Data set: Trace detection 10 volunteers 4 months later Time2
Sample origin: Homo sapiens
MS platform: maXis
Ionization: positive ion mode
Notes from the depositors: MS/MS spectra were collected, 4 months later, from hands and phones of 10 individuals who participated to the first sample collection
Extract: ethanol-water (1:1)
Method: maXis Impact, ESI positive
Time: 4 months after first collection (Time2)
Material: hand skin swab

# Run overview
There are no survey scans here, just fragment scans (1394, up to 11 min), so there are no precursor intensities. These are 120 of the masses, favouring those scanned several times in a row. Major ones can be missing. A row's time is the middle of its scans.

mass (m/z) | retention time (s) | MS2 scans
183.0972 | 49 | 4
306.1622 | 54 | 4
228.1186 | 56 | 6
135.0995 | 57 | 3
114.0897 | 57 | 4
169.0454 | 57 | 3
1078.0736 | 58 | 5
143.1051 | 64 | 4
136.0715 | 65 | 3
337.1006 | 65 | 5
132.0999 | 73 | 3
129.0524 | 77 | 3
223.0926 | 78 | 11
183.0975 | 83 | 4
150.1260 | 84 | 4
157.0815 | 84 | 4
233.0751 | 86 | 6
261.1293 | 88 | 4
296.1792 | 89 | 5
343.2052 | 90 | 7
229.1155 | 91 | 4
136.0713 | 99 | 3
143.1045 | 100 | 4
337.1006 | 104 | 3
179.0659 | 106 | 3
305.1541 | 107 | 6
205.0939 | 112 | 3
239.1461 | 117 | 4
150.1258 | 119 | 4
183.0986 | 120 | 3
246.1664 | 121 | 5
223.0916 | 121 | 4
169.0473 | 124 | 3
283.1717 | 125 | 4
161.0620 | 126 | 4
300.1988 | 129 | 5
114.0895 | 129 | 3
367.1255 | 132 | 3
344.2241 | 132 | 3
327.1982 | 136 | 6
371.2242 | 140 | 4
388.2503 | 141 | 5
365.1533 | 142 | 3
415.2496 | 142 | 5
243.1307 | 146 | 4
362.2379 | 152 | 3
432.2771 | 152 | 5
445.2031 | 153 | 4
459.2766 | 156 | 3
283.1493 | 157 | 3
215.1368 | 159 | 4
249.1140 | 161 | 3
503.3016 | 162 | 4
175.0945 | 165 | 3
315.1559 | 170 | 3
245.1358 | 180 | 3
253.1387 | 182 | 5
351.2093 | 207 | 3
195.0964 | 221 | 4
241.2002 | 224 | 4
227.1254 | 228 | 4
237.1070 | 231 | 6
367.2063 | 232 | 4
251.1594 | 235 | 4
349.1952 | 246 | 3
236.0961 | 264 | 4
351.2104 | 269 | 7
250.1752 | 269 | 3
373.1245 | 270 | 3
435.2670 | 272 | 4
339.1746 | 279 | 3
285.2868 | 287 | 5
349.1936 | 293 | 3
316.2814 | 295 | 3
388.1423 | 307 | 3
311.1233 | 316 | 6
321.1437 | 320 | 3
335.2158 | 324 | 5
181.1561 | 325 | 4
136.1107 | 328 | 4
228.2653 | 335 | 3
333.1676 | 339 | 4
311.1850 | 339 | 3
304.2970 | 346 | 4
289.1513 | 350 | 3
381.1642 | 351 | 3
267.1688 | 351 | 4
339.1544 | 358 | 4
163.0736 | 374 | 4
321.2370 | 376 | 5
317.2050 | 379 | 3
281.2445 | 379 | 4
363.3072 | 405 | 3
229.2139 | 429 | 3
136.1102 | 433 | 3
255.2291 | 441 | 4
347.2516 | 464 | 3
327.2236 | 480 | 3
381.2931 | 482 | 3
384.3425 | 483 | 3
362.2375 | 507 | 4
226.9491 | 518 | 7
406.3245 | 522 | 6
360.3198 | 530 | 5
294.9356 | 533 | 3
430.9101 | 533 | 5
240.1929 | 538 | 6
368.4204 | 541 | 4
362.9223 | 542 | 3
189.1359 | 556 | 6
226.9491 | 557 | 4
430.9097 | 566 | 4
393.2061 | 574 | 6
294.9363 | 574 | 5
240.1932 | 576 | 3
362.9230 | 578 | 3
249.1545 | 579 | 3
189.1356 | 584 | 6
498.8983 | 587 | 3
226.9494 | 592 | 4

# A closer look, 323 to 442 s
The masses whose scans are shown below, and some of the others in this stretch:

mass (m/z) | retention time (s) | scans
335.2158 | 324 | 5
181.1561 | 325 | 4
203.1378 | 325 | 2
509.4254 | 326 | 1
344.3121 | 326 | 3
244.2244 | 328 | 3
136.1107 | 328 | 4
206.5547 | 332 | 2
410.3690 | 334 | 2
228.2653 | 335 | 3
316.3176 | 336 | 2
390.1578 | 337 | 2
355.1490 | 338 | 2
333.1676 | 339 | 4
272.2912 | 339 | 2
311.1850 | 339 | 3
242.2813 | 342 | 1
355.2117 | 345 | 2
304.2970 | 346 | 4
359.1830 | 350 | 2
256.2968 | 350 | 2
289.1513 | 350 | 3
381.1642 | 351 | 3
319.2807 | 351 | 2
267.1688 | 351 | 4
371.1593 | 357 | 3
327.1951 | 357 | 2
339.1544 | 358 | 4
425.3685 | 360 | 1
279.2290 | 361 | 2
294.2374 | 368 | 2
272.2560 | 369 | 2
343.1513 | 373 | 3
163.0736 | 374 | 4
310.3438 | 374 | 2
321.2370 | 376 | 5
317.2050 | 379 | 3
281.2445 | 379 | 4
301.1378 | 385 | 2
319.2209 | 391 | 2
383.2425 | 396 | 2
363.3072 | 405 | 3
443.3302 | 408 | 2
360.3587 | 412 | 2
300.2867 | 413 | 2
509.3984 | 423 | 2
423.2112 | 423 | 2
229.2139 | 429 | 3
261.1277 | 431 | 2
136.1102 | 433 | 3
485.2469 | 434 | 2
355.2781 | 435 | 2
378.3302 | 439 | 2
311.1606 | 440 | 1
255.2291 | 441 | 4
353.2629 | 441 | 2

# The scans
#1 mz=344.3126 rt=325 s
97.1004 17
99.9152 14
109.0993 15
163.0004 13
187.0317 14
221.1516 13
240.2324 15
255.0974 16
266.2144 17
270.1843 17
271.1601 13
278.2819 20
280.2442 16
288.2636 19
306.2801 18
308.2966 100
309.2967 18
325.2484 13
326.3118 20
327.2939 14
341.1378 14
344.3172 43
Best ion formula, uncertain: C20H42NO3+.

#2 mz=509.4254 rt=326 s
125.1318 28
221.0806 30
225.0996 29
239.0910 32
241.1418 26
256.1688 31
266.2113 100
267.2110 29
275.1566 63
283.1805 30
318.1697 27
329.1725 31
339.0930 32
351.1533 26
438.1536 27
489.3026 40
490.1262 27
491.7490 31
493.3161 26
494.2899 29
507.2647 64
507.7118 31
Best ion formula, uncertain: C28H58N2NaO4+. This ion alone may not settle the call. Some main peaks are unassigned, so the spectrum may be mixed.

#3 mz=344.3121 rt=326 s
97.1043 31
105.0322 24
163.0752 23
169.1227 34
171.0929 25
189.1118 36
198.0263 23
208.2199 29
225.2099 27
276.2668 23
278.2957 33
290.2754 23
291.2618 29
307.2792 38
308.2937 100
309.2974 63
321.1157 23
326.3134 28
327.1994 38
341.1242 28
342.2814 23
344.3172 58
Best ion formula, uncertain: C20H42NO3+. This scan alone may not settle the call. Some main peaks are unassigned, so the spectrum may be mixed.

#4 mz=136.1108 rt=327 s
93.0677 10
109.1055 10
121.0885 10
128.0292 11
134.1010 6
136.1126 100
Best ion formula, uncertain: C9H14N+.

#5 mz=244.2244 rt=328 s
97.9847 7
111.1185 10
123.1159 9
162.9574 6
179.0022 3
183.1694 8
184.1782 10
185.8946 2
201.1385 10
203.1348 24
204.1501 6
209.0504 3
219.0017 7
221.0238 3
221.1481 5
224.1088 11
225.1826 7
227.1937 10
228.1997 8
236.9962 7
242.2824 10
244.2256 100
Best ion formula, uncertain: C14H30NO2+. This scan alone may not settle the call.

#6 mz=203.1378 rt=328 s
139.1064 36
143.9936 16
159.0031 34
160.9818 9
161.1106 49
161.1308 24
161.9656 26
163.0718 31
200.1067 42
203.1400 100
Best ion formula, uncertain: C12H20NaO+. This ion alone may not settle the call. Some main peaks are unassigned, so the spectrum may be mixed.

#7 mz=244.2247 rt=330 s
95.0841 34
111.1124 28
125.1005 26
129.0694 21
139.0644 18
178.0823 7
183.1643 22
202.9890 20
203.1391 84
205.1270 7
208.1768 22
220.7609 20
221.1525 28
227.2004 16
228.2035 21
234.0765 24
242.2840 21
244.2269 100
Best ion formula, uncertain: C14H30NO2+. This scan alone may not settle the call. Some main peaks are unassigned, so the spectrum may be mixed.

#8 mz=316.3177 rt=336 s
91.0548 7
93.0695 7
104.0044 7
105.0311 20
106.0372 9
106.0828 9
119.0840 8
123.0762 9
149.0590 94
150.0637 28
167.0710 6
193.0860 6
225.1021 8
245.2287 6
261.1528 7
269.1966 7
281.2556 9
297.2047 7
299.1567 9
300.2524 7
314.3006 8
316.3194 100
Best ion formula, uncertain: C19H42NO2+. This scan alone may not settle the call.

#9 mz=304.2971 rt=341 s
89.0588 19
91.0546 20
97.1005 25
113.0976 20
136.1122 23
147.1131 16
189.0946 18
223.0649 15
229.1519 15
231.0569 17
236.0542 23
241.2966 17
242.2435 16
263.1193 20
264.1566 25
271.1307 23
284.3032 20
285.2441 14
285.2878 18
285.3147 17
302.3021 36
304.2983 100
Best ion formula, uncertain: C21H38N+. This scan alone may not settle the call. Some main peaks are unassigned, so the spectrum may be mixed.

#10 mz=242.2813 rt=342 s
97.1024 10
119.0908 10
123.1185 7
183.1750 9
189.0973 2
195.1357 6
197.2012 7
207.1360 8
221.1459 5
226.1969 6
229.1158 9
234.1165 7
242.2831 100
Best ion formula, uncertain: C16H36N+. This scan alone may not settle the call.

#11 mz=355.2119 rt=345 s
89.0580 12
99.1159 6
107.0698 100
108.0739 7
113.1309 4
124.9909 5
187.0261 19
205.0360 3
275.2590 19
Likely 2-(2-dodecoxyethoxy)ethyl hydrogen sulfate, CCCCCCCCCCCCOCCOCCOS(=O)(=O)O or a close isomer (C16H34O6S, [M+H]+). Likely class: Organic sulfuric acids and derivatives.
Peaks: 89.0580 C4H9O2+; 99.1159 C7H15+; 107.0698 C4H11O3+; 113.1309 C8H17+; 124.9909 C2H5O4S+; 187.0261 C4H11O6S+ (loss of C12H24); 275.2590 C16H35O3+ (loss of SO3)

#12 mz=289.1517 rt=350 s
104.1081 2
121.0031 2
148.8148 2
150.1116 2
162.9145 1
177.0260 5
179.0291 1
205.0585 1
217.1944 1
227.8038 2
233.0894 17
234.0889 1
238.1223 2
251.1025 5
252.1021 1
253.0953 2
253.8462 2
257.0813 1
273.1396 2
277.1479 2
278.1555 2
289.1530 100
[M+Na]+ of C12H27O4P; a weak lead is Triisobutyl phosphate, CC(C)COP(=O)(OCC(C)C)OCC(C)C or something close to it.
Ranked candidates for C12H27O4P [M+Na]+: Triisobutyl phosphate, CC(C)COP(=O)(OCC(C)C)OCC(C)C (43%); none of these (57%)
Peaks: 205.0585 C6H15NaO4P+ (loss of C6H12); 233.0894 C8H19NaO4P+ (loss of C4H8); 289.1530 C12H27NaO4P+ (precursor)

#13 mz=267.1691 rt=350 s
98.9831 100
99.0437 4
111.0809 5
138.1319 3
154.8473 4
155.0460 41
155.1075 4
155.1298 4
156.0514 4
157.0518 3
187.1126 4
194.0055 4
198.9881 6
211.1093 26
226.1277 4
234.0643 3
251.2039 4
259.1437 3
Elutes with scan 12, and together they fit one molecule, C12H27O4P, as [M+Na]+ there and [M+H]+ here. Without that clue: [M+H]+ of C12H27O4P, probably Tributyl phosphate, CCCCOP(=O)(OCCCC)OCCCC. Likely class: Organic phosphoric acids and derivatives.
Ranked candidates for C12H27O4P [M+H]+: Tributyl phosphate, CCCCOP(=O)(OCCCC)OCCCC (88%); none of these (12%)
Peaks: 98.9831 H4O4P+ (loss of C12H24); 111.0809 C7H11O+; 155.0460 C4H12O4P+ (loss of C8H16); 211.1093 C8H20O4P+ (piece *OP(=O)(OCCCC)OCCCC)

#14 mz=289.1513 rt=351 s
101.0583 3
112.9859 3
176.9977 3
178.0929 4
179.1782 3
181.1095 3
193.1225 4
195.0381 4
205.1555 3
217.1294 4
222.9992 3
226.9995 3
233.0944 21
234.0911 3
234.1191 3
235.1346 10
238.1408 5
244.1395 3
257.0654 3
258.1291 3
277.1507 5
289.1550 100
Appears at about the same time as scan 13, and together they fit one molecule, C12H27O4P, as [M+H]+ there and [M+Na]+ here. That would make the ion C12H27NaO4P+.

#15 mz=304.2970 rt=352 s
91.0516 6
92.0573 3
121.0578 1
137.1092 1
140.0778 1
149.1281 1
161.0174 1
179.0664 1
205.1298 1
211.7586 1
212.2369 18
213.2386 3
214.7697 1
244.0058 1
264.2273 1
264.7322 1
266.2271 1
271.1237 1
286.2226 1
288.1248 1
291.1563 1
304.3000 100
Best ion formula, uncertain: C21H38N+. This scan alone may not settle the call.
Peaks: 212.2369 C14H30N+ (loss of C7H8); 304.3000 C21H38N+ (precursor)

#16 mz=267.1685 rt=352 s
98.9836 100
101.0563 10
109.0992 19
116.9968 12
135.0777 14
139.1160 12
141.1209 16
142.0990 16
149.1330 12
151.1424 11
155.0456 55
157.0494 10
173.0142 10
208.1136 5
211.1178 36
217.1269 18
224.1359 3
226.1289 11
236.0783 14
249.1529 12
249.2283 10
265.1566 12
Comes out with scan 12, and together they fit one molecule, C12H27O4P, as [M+Na]+ there and [M+H]+ here. So this ion is probably C12H28O4P+.

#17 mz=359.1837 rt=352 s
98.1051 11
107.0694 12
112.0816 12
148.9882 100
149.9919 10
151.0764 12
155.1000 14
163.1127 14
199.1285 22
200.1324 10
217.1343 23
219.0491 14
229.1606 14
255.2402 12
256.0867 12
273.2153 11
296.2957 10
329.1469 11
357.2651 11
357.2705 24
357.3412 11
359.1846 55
Best ion formula, uncertain: C16H32NaO5S+. This ion alone may not settle the call.

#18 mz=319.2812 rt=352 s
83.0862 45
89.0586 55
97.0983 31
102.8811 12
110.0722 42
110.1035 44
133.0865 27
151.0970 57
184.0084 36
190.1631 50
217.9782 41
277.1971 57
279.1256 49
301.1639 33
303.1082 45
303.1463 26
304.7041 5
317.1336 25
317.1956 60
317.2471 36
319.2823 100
Best ion formula, uncertain: C18H39O4+. This scan alone may not settle the call. Some main peaks are unassigned, so the spectrum may be mixed.

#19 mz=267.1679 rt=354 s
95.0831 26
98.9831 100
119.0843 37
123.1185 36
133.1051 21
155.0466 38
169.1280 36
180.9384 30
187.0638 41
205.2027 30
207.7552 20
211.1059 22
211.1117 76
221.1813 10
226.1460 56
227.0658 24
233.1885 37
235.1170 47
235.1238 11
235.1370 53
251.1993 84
Comes out with scan 12, and together they fit one molecule, C12H27O4P, as [M+Na]+ there and [M+H]+ here. That would make the ion C12H28O4P+.

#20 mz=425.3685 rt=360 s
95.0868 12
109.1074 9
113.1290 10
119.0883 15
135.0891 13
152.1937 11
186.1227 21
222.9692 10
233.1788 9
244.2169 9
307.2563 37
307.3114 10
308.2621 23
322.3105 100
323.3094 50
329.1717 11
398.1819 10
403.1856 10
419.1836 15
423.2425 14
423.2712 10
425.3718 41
Best ion formula, uncertain: C25H49N2O3+. This scan alone may not settle the call.

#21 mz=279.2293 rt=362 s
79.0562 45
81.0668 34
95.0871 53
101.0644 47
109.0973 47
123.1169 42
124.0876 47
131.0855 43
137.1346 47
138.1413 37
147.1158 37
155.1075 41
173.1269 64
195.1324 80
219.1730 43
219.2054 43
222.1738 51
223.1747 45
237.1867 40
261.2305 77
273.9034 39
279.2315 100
Best ion formula, uncertain: C18H31O2+. This scan alone may not settle the call. Some main peaks are unassigned, so the spectrum may be mixed.

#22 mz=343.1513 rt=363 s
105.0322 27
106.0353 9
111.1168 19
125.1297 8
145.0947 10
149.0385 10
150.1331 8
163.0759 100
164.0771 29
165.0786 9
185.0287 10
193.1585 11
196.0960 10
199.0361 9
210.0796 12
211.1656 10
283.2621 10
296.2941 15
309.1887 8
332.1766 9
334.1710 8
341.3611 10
Likely Di(propylene glycol) dibenzoate, CC(COCC(C)OC(=O)c1ccccc1)OC(=O)c1ccccc1 or a close isomer (C20H22O5, [M+H]+).
Ranked candidates for C20H22O5 [M+H]+: Di(propylene glycol) dibenzoate, CC(COCC(C)OC(=O)c1ccccc1)OC(=O)c1ccccc1 (43%); 3-(3-benzoyloxypropoxy)propyl benzoate, O=C(OCCCOCCCOC(=O)c1ccccc1)c1ccccc1 (5%); 2-(2-benzoyloxypropoxy)propyl benzoate, CC(COC(=O)c1ccccc1)OCC(C)OC(=O)c1ccccc1 (5%); none of these (47%)
Peaks: 105.0322 C7H5O+; 111.1168 C8H15+; 163.0759 C10H11O2+ (loss of C10H12O3)

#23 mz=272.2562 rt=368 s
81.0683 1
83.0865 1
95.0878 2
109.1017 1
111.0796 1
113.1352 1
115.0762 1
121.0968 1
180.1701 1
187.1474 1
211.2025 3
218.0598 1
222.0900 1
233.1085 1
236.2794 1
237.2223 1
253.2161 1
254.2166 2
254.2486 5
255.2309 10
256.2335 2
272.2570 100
[M+H]+ of C16H33NO2; a weak lead is Myristoyl Ethanolamide, CCCCCCCCCCCCCC(=O)NCCO or something close to it.
Ranked candidates for C16H33NO2 [M+H]+: Myristoyl Ethanolamide, CCCCCCCCCCCCCC(=O)NCCO (24%); none of these (76%)
Peaks: 81.0683 C6H9+; 83.0865 C6H11+ (loss of C10H23NO2); 109.1017 C8H13+; 111.0796 C7H11O+; 115.0762 C6H11O2+ (loss of C10H23N); 237.2223 C16H29O+ (loss of H2O + NH3); 254.2486 C16H32NO+ (loss of H2O); 255.2309 C16H31O2+ (loss of NH3); 272.2570 C16H34NO2+ (precursor)

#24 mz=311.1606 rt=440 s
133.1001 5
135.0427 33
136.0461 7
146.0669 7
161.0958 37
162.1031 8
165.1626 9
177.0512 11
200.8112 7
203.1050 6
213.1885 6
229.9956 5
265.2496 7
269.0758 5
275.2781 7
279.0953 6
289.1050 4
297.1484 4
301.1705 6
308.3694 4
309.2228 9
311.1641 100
Best ion formula, uncertain: C20H23O3+. This scan alone may not settle the call.

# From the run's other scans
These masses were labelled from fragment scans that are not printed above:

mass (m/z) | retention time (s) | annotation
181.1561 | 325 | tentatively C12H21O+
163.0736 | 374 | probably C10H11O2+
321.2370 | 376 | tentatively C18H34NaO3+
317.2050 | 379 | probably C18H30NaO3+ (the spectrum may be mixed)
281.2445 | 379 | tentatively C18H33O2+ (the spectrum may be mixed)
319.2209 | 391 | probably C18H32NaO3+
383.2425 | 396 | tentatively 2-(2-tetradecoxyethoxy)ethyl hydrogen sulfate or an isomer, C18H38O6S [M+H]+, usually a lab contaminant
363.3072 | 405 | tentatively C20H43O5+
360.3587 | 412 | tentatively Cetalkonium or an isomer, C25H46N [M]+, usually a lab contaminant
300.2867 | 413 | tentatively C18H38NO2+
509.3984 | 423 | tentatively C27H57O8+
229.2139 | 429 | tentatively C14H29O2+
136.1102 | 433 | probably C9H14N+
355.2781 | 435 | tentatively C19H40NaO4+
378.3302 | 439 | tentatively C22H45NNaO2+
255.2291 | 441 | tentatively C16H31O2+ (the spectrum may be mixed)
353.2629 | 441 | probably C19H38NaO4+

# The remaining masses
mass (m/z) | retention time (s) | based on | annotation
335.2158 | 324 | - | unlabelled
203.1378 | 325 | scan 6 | tentatively C12H20NaO+ (the spectrum may be mixed)
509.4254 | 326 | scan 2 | tentatively C28H58N2NaO4+ (the spectrum may be mixed)
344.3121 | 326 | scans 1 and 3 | tentatively C20H42NO3+
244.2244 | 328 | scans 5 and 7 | tentatively C14H30NO2+
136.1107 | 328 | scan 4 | tentatively C9H14N+
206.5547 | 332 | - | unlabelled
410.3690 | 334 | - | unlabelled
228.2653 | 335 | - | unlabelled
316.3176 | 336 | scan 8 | tentatively C19H42NO2+
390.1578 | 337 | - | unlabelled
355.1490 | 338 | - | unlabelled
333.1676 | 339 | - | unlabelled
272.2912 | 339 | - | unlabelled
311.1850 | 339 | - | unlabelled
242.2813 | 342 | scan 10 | tentatively C16H36N+
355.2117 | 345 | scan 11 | likely 2-(2-dodecoxyethoxy)ethyl hydrogen sulfate or an isomer, C16H34O6S [M+H]+, usually a lab contaminant
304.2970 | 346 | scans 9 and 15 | tentatively C21H38N+ (the spectrum may be mixed)
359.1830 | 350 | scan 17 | tentatively C16H32NaO5S+
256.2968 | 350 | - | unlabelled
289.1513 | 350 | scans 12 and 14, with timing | tentatively Triisobutyl phosphate or an isomer, C12H27O4P [M+Na]+, usually a lab contaminant, though it may just be [M+Na]+ of the molecule that gives 267.1688 (likely Tributyl phosphate), usually a lab contaminant
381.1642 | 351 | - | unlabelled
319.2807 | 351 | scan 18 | tentatively C18H39O4+ (the spectrum may be mixed)
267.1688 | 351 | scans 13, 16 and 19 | likely Tributyl phosphate, C12H27O4P [M+H]+, usually a lab contaminant
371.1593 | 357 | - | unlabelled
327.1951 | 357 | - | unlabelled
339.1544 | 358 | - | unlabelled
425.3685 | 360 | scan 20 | tentatively C25H49N2O3+
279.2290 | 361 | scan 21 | tentatively C18H31O2+ (the spectrum may be mixed)
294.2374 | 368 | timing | probably [M+Na]+ of the molecule that gives 272.2560 (tentatively Myristoyl Ethanolamide or an isomer)
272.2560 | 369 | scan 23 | tentatively Myristoyl Ethanolamide or an isomer, C16H33NO2 [M+H]+
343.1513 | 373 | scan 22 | likely Di(propylene glycol) dibenzoate or an isomer, C20H22O5 [M+H]+, usually a lab contaminant
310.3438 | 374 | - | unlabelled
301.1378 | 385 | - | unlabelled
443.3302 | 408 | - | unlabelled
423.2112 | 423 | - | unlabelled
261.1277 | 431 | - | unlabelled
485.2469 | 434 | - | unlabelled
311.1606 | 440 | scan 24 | tentatively C20H23O3+

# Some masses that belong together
- At 369 s, 2 masses probably come from one molecule, tentatively Myristoyl Ethanolamide or an isomer (C16H33NO2): 272.2560 [M+H]+ and 294.2374 [M+Na]+.